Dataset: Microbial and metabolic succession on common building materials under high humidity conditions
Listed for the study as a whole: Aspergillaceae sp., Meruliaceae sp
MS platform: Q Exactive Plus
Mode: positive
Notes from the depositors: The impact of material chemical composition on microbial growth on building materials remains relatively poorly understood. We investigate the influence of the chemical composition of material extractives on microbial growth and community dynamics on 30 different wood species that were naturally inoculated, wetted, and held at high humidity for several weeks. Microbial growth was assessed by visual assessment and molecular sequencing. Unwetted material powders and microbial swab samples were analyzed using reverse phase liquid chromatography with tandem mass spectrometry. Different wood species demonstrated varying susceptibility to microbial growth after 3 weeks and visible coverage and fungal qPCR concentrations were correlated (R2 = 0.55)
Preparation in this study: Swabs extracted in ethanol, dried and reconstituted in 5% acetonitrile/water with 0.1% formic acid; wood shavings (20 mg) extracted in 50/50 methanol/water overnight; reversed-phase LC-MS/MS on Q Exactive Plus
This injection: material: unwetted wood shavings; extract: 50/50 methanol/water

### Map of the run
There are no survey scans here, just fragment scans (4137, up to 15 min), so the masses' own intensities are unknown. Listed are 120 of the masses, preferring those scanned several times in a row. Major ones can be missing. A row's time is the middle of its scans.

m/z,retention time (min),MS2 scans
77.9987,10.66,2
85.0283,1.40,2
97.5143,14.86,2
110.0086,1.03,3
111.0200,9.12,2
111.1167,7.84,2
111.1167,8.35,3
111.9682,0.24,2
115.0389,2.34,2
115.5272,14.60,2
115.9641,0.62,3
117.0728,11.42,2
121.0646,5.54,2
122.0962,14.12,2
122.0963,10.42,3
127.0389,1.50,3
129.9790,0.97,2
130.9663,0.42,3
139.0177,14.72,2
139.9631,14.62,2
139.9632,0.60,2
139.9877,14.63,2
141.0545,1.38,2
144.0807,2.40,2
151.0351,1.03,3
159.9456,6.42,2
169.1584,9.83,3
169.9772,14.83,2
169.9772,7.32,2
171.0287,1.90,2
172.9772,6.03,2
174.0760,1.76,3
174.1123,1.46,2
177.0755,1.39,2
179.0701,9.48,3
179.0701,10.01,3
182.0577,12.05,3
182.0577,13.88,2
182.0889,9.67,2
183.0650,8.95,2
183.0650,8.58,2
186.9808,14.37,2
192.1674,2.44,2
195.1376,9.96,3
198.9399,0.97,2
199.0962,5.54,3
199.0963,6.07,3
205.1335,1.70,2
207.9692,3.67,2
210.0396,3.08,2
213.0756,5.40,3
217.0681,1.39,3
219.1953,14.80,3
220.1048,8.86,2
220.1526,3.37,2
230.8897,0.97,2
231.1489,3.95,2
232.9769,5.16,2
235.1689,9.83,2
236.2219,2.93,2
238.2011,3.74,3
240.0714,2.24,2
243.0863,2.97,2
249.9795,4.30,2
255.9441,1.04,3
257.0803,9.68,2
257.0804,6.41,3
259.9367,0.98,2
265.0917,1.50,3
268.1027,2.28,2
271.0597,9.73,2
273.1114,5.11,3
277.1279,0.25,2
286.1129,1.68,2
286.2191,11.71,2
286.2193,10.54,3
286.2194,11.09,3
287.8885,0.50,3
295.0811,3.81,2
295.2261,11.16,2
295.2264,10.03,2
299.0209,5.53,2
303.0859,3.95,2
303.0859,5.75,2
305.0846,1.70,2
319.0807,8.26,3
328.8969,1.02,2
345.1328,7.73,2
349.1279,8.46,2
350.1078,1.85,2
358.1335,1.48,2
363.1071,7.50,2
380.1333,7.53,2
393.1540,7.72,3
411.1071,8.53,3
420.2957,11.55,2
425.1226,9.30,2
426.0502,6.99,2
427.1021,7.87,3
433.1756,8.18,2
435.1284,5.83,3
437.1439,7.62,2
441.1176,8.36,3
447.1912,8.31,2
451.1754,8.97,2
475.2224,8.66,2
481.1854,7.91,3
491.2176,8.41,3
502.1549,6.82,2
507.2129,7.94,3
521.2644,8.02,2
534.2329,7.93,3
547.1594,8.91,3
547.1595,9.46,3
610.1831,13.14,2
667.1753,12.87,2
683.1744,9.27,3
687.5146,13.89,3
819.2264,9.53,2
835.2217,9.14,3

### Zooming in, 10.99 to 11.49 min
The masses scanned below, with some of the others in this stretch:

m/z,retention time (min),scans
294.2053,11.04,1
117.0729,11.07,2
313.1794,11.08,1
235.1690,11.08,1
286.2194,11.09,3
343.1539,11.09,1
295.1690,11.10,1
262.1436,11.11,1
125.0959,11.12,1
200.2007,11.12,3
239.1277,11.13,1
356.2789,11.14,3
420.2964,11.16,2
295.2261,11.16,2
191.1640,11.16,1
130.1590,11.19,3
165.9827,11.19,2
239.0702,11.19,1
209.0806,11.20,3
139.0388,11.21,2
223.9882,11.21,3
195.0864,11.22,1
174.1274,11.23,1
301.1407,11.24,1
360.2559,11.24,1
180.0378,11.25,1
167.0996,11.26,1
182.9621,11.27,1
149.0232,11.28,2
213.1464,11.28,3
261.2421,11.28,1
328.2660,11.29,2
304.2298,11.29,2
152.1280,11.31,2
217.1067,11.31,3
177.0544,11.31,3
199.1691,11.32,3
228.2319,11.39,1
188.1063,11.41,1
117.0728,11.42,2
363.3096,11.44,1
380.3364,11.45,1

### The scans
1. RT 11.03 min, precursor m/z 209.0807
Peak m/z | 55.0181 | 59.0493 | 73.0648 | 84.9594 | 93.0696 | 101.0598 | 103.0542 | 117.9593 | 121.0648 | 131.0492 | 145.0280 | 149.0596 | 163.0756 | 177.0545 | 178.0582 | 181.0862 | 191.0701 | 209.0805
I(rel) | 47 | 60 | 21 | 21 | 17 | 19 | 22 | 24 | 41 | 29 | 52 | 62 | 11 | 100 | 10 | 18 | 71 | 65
The ion is C11H13O4+. Estimated probability 1.00.
Possible structures for C11H12O4 [M+H]+ (probability):
0.19 Sinapaldehyde, COc1cc(C=CC=O)cc(OC)c1O
0.06 Methyl ferulate, COC(=O)C=Cc1ccc(O)c(OC)c1
0.75 none of these
Peak formulas, by exact mass:
55.0181: C3H3O+ (C8H10O3 lost)
59.0493: C3H7O+ (C8H6O3 lost)
73.0648: C4H9O+ (C7H4O3 lost)
93.0696: C7H9+ (C4H4O4 lost)
101.0598: C5H9O2+ (C6H4O2 lost)
103.0542: C8H7+ (C3H6O4 lost)
121.0648: C8H9O+ (C3H4O3 lost)
131.0492: C9H7O+ (C2H6O3 lost)
145.0280: C9H5O2+
149.0596: C9H9O2+ (C2H4O2 lost)
163.0756: C10H11O2+ (CH2O2 lost)
177.0545: C10H9O3+ (CH4O lost)
181.0862: C10H13O3+ (CO lost)
191.0701: C11H11O3+ (H2O lost)
209.0805: C11H13O4+ (precursor)

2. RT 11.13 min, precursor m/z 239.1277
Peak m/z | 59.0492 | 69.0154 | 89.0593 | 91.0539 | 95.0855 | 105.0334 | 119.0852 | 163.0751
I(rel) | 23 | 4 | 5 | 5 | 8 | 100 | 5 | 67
Ion C13H19O4+, likely [M+H]+ of C13H18O4; structure open. Estimated probability 0.99.
Possible structures for C13H18O4 [M+H]+ (probability):
0.14 2-[2-(2-methoxyethoxy)ethoxy]-1-phenylethanone, COCCOCCOCC(=O)c1ccccc1
0.09 1-(2-hydroxypropoxy)propan-2-yl benzoate, CC(O)COCC(C)OC(=O)c1ccccc1
0.77 none of these
Peak formulas, by exact mass:
59.0492: C3H7O+ (C10H12O3 lost)
89.0593: C4H9O2+ (C9H10O2 lost)
91.0539: C7H7+ (C6H12O4 lost)
95.0855: C7H11+ (C6H8O4 lost)
105.0334: C7H5O+ (C6H14O3 lost)
119.0852: C9H11+ (C4H8O4 lost)
163.0751: C10H11O2+ (C3H8O2 lost)

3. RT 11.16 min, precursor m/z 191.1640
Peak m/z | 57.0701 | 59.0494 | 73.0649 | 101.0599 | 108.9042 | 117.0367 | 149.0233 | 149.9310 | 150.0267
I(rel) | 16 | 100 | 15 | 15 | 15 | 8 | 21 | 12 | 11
Ion C10H23O3+, likely [M+H]+ of C10H22O3; structure open. Estimated probability 0.97. Class: Organooxygen compounds.
Possible structures for C10H22O3 [M+H]+ (probability):
0.17 1-(1-butoxypropan-2-yloxy)propan-2-ol, CCCCOCC(C)OCC(C)O
0.03 3-(3-butoxypropoxy)propan-1-ol, CCCCOCCCOCCCO (in silico)
0.80 none of these
Peak formulas, by exact mass:
57.0701: C4H9+ (C6H14O3 lost)
59.0494: C3H7O+ (C7H16O2 lost)
73.0649: C4H9O+ (C6H14O2 lost)
101.0599: C5H9O2+

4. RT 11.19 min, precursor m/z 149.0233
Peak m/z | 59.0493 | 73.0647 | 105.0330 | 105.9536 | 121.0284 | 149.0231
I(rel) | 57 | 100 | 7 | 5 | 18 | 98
The ion is C8H5O3+. A better scan would help confirm this. Some main peaks are unassigned, so the spectrum may be mixed.

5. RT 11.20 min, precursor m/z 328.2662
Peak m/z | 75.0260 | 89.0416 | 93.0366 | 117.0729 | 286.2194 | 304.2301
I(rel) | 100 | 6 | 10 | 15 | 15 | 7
Precursor loses C3H6 to 286.2194. Tentative formulas, best first: C19H38NOS+ 0.23. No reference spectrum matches.

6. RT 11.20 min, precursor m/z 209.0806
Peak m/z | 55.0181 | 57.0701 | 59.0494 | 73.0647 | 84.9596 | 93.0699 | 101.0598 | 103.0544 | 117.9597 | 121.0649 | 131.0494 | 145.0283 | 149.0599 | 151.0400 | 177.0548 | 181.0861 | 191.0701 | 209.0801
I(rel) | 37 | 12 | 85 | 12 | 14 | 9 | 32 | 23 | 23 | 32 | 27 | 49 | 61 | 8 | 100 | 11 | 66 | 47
The ion is C11H13O4+. Estimated probability 1.00.
Possible structures for C11H12O4 [M+H]+ (probability):
0.19 Sinapaldehyde, COc1cc(C=CC=O)cc(OC)c1O
0.06 Methyl ferulate, COC(=O)C=Cc1ccc(O)c(OC)c1
0.75 none of these
Peak formulas, by exact mass:
55.0181: C3H3O+ (C8H10O3 lost)
57.0701: C4H9+ (C7H4O4 lost)
59.0494: C3H7O+ (C8H6O3 lost)
73.0647: C4H9O+ (C7H4O3 lost)
93.0699: C7H9+ (C4H4O4 lost)
101.0598: C5H9O2+ (C6H4O2 lost)
103.0544: C8H7+ (C3H6O4 lost)
121.0649: C8H9O+ (C3H4O3 lost)
131.0494: C9H7O+ (C2H6O3 lost)
145.0283: C9H5O2+
149.0599: C9H9O2+ (C2H4O2 lost)
177.0548: C10H9O3+ (CH4O lost)
181.0861: C10H13O3+ (CO lost)
191.0701: C11H11O3+ (H2O lost)
209.0801: C11H13O4+ (precursor)

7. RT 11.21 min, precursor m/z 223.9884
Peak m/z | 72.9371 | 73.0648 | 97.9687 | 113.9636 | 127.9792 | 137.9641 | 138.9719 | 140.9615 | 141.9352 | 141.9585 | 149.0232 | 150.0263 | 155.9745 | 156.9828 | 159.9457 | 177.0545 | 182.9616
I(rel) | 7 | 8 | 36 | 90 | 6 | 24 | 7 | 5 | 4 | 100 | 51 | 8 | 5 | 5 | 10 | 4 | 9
Likely inorganic or metal-containing ion. Estimated probability 0.80.

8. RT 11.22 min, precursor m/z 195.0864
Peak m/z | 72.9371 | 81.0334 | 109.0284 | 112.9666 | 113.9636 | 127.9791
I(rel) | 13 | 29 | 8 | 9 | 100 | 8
The ion is C7H15O6+. Some main peaks are unassigned, so the spectrum may be mixed.

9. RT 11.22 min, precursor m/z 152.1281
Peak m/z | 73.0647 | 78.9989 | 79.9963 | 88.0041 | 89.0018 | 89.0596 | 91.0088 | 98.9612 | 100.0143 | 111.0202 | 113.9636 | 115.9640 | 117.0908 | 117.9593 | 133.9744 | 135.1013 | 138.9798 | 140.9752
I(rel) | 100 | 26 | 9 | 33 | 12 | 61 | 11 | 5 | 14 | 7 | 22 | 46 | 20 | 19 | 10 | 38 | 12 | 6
Tentatively 2-(2-Ethoxyethoxy)ethanol, CCOCCOCCO (C6H14O3, [M+NH4]+). Estimated probability 0.67. Class: Organooxygen compounds.
Possible structures for C6H14O3 [M+NH4]+ (probability):
0.67 2-(2-Ethoxyethoxy)ethanol, CCOCCOCCO
0.33 none of these
Peak formulas, by exact mass:
73.0647: C4H9O+
89.0596: C4H9O2+
117.0908: C6H13O2+ (H2O + NH3 lost)
135.1013: C6H15O3+ (NH3 lost)

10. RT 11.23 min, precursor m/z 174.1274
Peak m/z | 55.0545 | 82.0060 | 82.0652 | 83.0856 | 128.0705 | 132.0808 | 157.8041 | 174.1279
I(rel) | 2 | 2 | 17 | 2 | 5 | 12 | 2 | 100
The ion is C12H16N+. Estimated probability 0.98.
Peak formulas, by exact mass:
55.0545: C4H7+ (C8H9N lost)
82.0652: C5H8N+ (C7H8 lost)
83.0856: C6H11+ (C6H5N lost)
132.0808: C9H10N+ (C3H6 lost)
174.1279: C12H16N+ (precursor)

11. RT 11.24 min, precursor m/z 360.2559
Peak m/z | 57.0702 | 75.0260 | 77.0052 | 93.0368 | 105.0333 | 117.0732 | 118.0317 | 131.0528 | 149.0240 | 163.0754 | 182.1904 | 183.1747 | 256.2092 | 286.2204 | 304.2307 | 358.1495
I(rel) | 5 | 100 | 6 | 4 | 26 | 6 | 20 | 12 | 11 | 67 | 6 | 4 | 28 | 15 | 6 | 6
Tentative formulas, best first: C19H38NO3S+ 0.80. Top candidate: [M+H]+ of C19H37NO3S. Assuming C19H38NO3S+: fragment formulas: 304.2307 C16H34NO2S+, 286.2204 C16H32NOS+, 256.2092 C15H30NS+, 183.1747 C12H23O+, 182.1904 C12H24N+, 163.0754 C10H11O2+, 131.0528 C6H11OS+, 118.0317 C4H8NOS+, 117.0732 C6H13S+, 105.0333 C7H5O+, 93.0368 C3H9OS+, 77.0052 C2H5OS+, 75.0260 C3H7S+, 57.0702 C4H9+. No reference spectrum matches.

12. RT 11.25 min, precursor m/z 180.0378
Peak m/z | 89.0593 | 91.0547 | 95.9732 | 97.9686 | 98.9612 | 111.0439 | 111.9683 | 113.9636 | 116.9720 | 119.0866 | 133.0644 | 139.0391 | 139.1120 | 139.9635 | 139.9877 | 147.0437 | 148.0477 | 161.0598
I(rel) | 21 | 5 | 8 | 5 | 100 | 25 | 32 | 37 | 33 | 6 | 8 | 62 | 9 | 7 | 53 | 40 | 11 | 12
Small ions: 111.0439 C6H7O2+. Formula: undetermined. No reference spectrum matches.

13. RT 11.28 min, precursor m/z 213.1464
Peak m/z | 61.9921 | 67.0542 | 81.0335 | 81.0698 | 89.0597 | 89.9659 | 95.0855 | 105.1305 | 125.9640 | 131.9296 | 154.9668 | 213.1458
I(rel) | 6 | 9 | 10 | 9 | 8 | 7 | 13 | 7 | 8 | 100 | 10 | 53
The ion is C10H22NaO3+. Another ion of the same compound would help confirm this. Some main peaks are unassigned, so the spectrum may be mixed.

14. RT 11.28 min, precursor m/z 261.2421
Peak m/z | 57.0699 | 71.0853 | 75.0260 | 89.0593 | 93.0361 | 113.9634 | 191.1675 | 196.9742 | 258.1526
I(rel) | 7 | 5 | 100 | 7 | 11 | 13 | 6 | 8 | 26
Best ion formula, uncertain: C15H33O3+. This spectrum alone may not be enough to confirm it. Some main peaks are unassigned, so the spectrum may be mixed.

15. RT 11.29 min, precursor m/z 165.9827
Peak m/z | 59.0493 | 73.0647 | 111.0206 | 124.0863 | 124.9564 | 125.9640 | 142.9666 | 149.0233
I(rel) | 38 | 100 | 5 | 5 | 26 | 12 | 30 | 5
Formula: undetermined. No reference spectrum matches.

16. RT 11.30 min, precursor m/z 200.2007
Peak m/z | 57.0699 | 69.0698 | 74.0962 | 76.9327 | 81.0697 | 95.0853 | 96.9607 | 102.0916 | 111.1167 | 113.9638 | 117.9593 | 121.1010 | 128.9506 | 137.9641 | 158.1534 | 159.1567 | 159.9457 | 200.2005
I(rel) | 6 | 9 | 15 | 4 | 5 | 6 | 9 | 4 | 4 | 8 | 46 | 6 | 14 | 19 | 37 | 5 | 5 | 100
Ion C12H26NO+, likely [M+H]+ of C12H25NO; structure open.

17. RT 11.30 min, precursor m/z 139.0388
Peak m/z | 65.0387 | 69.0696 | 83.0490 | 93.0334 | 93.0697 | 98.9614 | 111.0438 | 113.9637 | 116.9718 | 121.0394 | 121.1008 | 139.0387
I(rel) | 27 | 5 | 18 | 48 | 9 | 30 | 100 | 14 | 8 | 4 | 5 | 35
Tentatively 3,4-Dihydroxybenzaldehyde, O=Cc1ccc(O)c(O)c1 (C7H6O3, [M+H]+). Estimated probability 0.59.
Possible structures for C7H6O3 [M+H]+ (probability):
0.59 3,4-Dihydroxybenzaldehyde, O=Cc1ccc(O)c(O)c1
0.06 2,3-Dihydroxybenzaldehyde, O=Cc1cccc(O)c1O
0.04 2,5-Dihydroxybenzaldehyde, O=Cc1cc(O)ccc1O
0.31 none of these
Peak formulas, by exact mass:
65.0387: C5H5+ (C2H2O3 lost)
83.0490: C5H7O+ (C2O2 lost)
93.0334: C6H5O+ (CH2O2 lost)
111.0438: C6H7O2+ (CO lost)
139.0387: C7H7O3+ (precursor)

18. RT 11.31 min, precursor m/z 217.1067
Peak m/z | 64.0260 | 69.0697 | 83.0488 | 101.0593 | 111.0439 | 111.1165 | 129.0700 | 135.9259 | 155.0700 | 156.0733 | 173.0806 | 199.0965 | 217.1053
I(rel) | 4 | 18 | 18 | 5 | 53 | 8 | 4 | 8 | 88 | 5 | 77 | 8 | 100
[M+H]+ of C10H16O5; a weak lead is Lactone G (AA-DEG), O=C1CCCCC(=O)OCCOCCO1 or something close to it. Estimated probability 0.67.
Possible structures (probability):
0.47 Lactone G (AA-DEG), O=C1CCCCC(=O)OCCOCCO1 as [M+H]+
0.07 bis(2-hydroxyethyl) hexanedioate, O=C(CCCCC(=O)OCCO)OCCO as [M+H-H2O]+
0.06 6-[2-(2-hydroxyethoxy)ethoxy]-6-oxohexanoic acid, O=C(O)CCCCC(=O)OCCOCCO as [M+H-H2O]+
0.40 none of these
Peak formulas, by exact mass:
69.0697: C5H9+ (C5H8O5 lost)
83.0488: C5H7O+ (C5H10O4 lost)
101.0593: C5H9O2+ (C5H8O3 lost)
111.0439: C6H7O2+ (C4H10O3 lost)
111.1165: C8H15+ (C2H2O5 lost)
155.0700: C8H11O3+ (C2H6O2 lost)
173.0806: C8H13O4+ (C2H4O lost)
199.0965: C10H15O4+ (H2O lost)
217.1053: C10H17O5+ (precursor)

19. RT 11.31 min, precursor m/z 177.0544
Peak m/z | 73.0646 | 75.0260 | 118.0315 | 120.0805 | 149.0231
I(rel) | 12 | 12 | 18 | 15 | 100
Precursor loses C2H4 to 149.0231. Tentative formulas, best first: C10H9O3+ 0.85. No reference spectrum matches.

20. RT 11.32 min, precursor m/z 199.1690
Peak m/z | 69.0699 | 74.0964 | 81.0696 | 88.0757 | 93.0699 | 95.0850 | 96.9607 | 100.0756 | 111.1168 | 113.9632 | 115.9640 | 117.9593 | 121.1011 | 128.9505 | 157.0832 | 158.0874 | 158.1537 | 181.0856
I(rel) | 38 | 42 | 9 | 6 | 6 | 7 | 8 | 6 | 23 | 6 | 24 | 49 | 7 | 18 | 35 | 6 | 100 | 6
Ion C12H23O2+, likely [M+H]+ of C12H22O2; structure open. Some main peaks are unassigned, so the spectrum may be mixed.

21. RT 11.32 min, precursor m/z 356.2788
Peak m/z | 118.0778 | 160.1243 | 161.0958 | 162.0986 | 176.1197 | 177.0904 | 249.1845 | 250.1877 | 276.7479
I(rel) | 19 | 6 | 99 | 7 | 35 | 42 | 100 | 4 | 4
Best ion formula, uncertain: C20H38NO4+. Estimated probability 0.78.
Peak formulas, by exact mass:
118.0778: C9H10+•
161.0958: C11H13O+
176.1197: C12H16O+•
177.0904: C11H13O2+

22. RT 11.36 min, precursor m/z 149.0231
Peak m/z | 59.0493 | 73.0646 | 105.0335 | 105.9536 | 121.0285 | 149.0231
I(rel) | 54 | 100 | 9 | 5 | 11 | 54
The ion is C8H5O3+. A better scan would help confirm this. Some main peaks are unassigned, so the spectrum may be mixed.

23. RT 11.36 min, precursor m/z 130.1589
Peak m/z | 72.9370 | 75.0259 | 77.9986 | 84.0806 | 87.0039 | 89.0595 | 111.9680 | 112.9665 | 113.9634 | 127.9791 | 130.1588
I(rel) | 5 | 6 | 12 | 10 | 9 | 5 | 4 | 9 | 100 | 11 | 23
Best ion formula, uncertain: C8H20N+. May be an in-source fragment. Some main peaks are unassigned, so the spectrum may be mixed.

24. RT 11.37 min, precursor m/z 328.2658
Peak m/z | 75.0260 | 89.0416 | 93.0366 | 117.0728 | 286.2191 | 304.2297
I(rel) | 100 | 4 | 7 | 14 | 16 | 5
Precursor loses C3H6 to 286.2191. Tentative formulas, best first: C19H38NOS+ 0.10. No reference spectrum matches.

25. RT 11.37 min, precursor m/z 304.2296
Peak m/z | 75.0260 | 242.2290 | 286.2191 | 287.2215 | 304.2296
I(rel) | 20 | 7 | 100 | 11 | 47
Precursor loses H2O to 286.2191. Tentative formulas, best first: C16H34NO2S+ 0.32. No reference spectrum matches.

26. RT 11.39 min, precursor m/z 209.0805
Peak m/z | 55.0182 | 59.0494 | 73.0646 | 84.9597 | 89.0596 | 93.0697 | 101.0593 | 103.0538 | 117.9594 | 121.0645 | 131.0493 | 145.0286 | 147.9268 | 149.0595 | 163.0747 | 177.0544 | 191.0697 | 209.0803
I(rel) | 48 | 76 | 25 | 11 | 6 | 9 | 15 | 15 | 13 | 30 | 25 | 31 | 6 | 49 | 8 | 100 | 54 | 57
The ion is C11H13O4+. Estimated probability 1.00.
Possible structures for C11H12O4 [M+H]+ (probability):
0.19 Sinapaldehyde, COc1cc(C=CC=O)cc(OC)c1O
0.06 Methyl ferulate, COC(=O)C=Cc1ccc(O)c(OC)c1
0.75 none of these
Peak formulas, by exact mass:
55.0182: C3H3O+ (C8H10O3 lost)
59.0494: C3H7O+ (C8H6O3 lost)
73.0646: C4H9O+ (C7H4O3 lost)
89.0596: C4H9O2+ (C7H4O2 lost)
93.0697: C7H9+ (C4H4O4 lost)
101.0593: C5H9O2+ (C6H4O2 lost)
103.0538: C8H7+ (C3H6O4 lost)
121.0645: C8H9O+ (C3H4O3 lost)
131.0493: C9H7O+ (C2H6O3 lost)
145.0286: C9H5O2+
149.0595: C9H9O2+ (C2H4O2 lost)
163.0747: C10H11O2+ (CH2O2 lost)
177.0544: C10H9O3+ (CH4O lost)
191.0697: C11H11O3+ (H2O lost)
209.0803: C11H13O4+ (precursor)

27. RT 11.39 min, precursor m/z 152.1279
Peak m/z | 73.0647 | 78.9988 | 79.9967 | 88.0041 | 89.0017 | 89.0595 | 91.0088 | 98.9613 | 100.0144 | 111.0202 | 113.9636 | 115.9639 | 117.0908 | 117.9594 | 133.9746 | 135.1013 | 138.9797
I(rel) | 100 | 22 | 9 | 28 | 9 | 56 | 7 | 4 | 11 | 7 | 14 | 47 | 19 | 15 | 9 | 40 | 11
Tentatively 2-(2-Ethoxyethoxy)ethanol, CCOCCOCCO (C6H14O3, [M+NH4]+). Estimated probability 0.67. Class: Organooxygen compounds.
Possible structures for C6H14O3 [M+NH4]+ (probability):
0.67 2-(2-Ethoxyethoxy)ethanol, CCOCCOCCO
0.33 none of these
Peak formulas, by exact mass:
73.0647: C4H9O+
89.0595: C4H9O2+
117.0908: C6H13O2+ (H2O + NH3 lost)
135.1013: C6H15O3+ (NH3 lost)

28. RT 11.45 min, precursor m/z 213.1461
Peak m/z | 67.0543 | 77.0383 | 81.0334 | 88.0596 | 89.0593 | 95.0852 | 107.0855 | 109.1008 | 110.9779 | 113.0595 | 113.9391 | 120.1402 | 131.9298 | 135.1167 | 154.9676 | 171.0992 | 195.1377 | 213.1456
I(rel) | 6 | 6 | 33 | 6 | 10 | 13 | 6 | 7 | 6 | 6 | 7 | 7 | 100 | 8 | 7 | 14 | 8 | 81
The ion is C10H22NaO3+. Another ion of the same compound would help confirm this.

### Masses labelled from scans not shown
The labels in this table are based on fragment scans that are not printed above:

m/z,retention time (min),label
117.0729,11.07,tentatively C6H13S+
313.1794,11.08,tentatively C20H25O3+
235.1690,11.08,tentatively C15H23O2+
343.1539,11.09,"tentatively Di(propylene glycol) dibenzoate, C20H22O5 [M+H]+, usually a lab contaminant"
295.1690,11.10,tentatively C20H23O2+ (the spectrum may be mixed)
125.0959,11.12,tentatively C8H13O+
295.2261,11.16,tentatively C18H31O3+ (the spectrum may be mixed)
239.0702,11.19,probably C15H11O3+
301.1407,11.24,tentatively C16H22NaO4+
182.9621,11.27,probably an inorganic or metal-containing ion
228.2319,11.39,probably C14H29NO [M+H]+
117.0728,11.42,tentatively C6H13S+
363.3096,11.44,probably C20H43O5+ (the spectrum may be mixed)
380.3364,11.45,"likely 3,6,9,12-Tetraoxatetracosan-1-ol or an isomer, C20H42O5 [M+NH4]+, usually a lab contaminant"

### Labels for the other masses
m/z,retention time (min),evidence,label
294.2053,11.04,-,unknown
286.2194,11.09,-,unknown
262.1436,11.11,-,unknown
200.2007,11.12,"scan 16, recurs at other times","probably C12H25NO [M+H]+ (perhaps background, or a peak's tail)"
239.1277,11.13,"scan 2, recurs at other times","probably C13H18O4 [M+H]+ (perhaps background, or a peak's tail)"
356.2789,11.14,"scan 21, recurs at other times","tentatively C20H38NO4+ (perhaps background, or a peak's tail)"
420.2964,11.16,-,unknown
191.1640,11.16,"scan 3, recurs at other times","probably C10H22O3 [M+H]+ (perhaps background, or a peak's tail)"
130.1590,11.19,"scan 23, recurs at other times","tentatively C8H20N+ (the spectrum may be mixed) (perhaps background, or a peak's tail)"
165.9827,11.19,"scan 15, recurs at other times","unknown (perhaps background, or a peak's tail)"
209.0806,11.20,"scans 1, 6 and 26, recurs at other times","C11H13O4+ (perhaps background, or a peak's tail)"
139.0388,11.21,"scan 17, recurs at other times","tentatively 3,4-Dihydroxybenzaldehyde, C7H6O3 [M+H]+ (perhaps background, or a peak's tail)"
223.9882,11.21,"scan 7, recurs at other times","probably an inorganic or metal-containing ion (perhaps background, or a peak's tail)"
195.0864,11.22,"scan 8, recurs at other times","probably C7H15O6+ (the spectrum may be mixed) (perhaps background, or a peak's tail)"
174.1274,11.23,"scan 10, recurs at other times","C12H16N+ (perhaps background, or a peak's tail)"
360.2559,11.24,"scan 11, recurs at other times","unknown (perhaps background, or a peak's tail)"
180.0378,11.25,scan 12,unknown
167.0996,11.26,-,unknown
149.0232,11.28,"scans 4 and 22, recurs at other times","probably C8H5O3+ (the spectrum may be mixed) (perhaps background, or a peak's tail)"
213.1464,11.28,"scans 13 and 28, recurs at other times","probably C10H22NaO3+ (the spectrum may be mixed) (perhaps background, or a peak's tail)"
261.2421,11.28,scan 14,tentatively C15H33O3+ (the spectrum may be mixed)
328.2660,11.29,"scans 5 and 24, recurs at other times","unknown (perhaps background, or a peak's tail)"
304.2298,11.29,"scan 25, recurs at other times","unknown (perhaps background, or a peak's tail)"
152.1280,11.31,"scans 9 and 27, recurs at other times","tentatively 2-(2-Ethoxyethoxy)ethanol, C6H14O3 [M+NH4]+, usually a lab contaminant (perhaps background, or a peak's tail)"
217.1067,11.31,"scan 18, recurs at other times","tentatively Lactone G (AA-DEG) or an isomer, C10H16O5 [M+H]+, usually a lab contaminant (perhaps background, or a peak's tail)"
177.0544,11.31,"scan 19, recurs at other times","unknown (perhaps background, or a peak's tail)"
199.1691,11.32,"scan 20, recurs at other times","probably C12H22O2 [M+H]+ (the spectrum may be mixed) (perhaps background, or a peak's tail)"
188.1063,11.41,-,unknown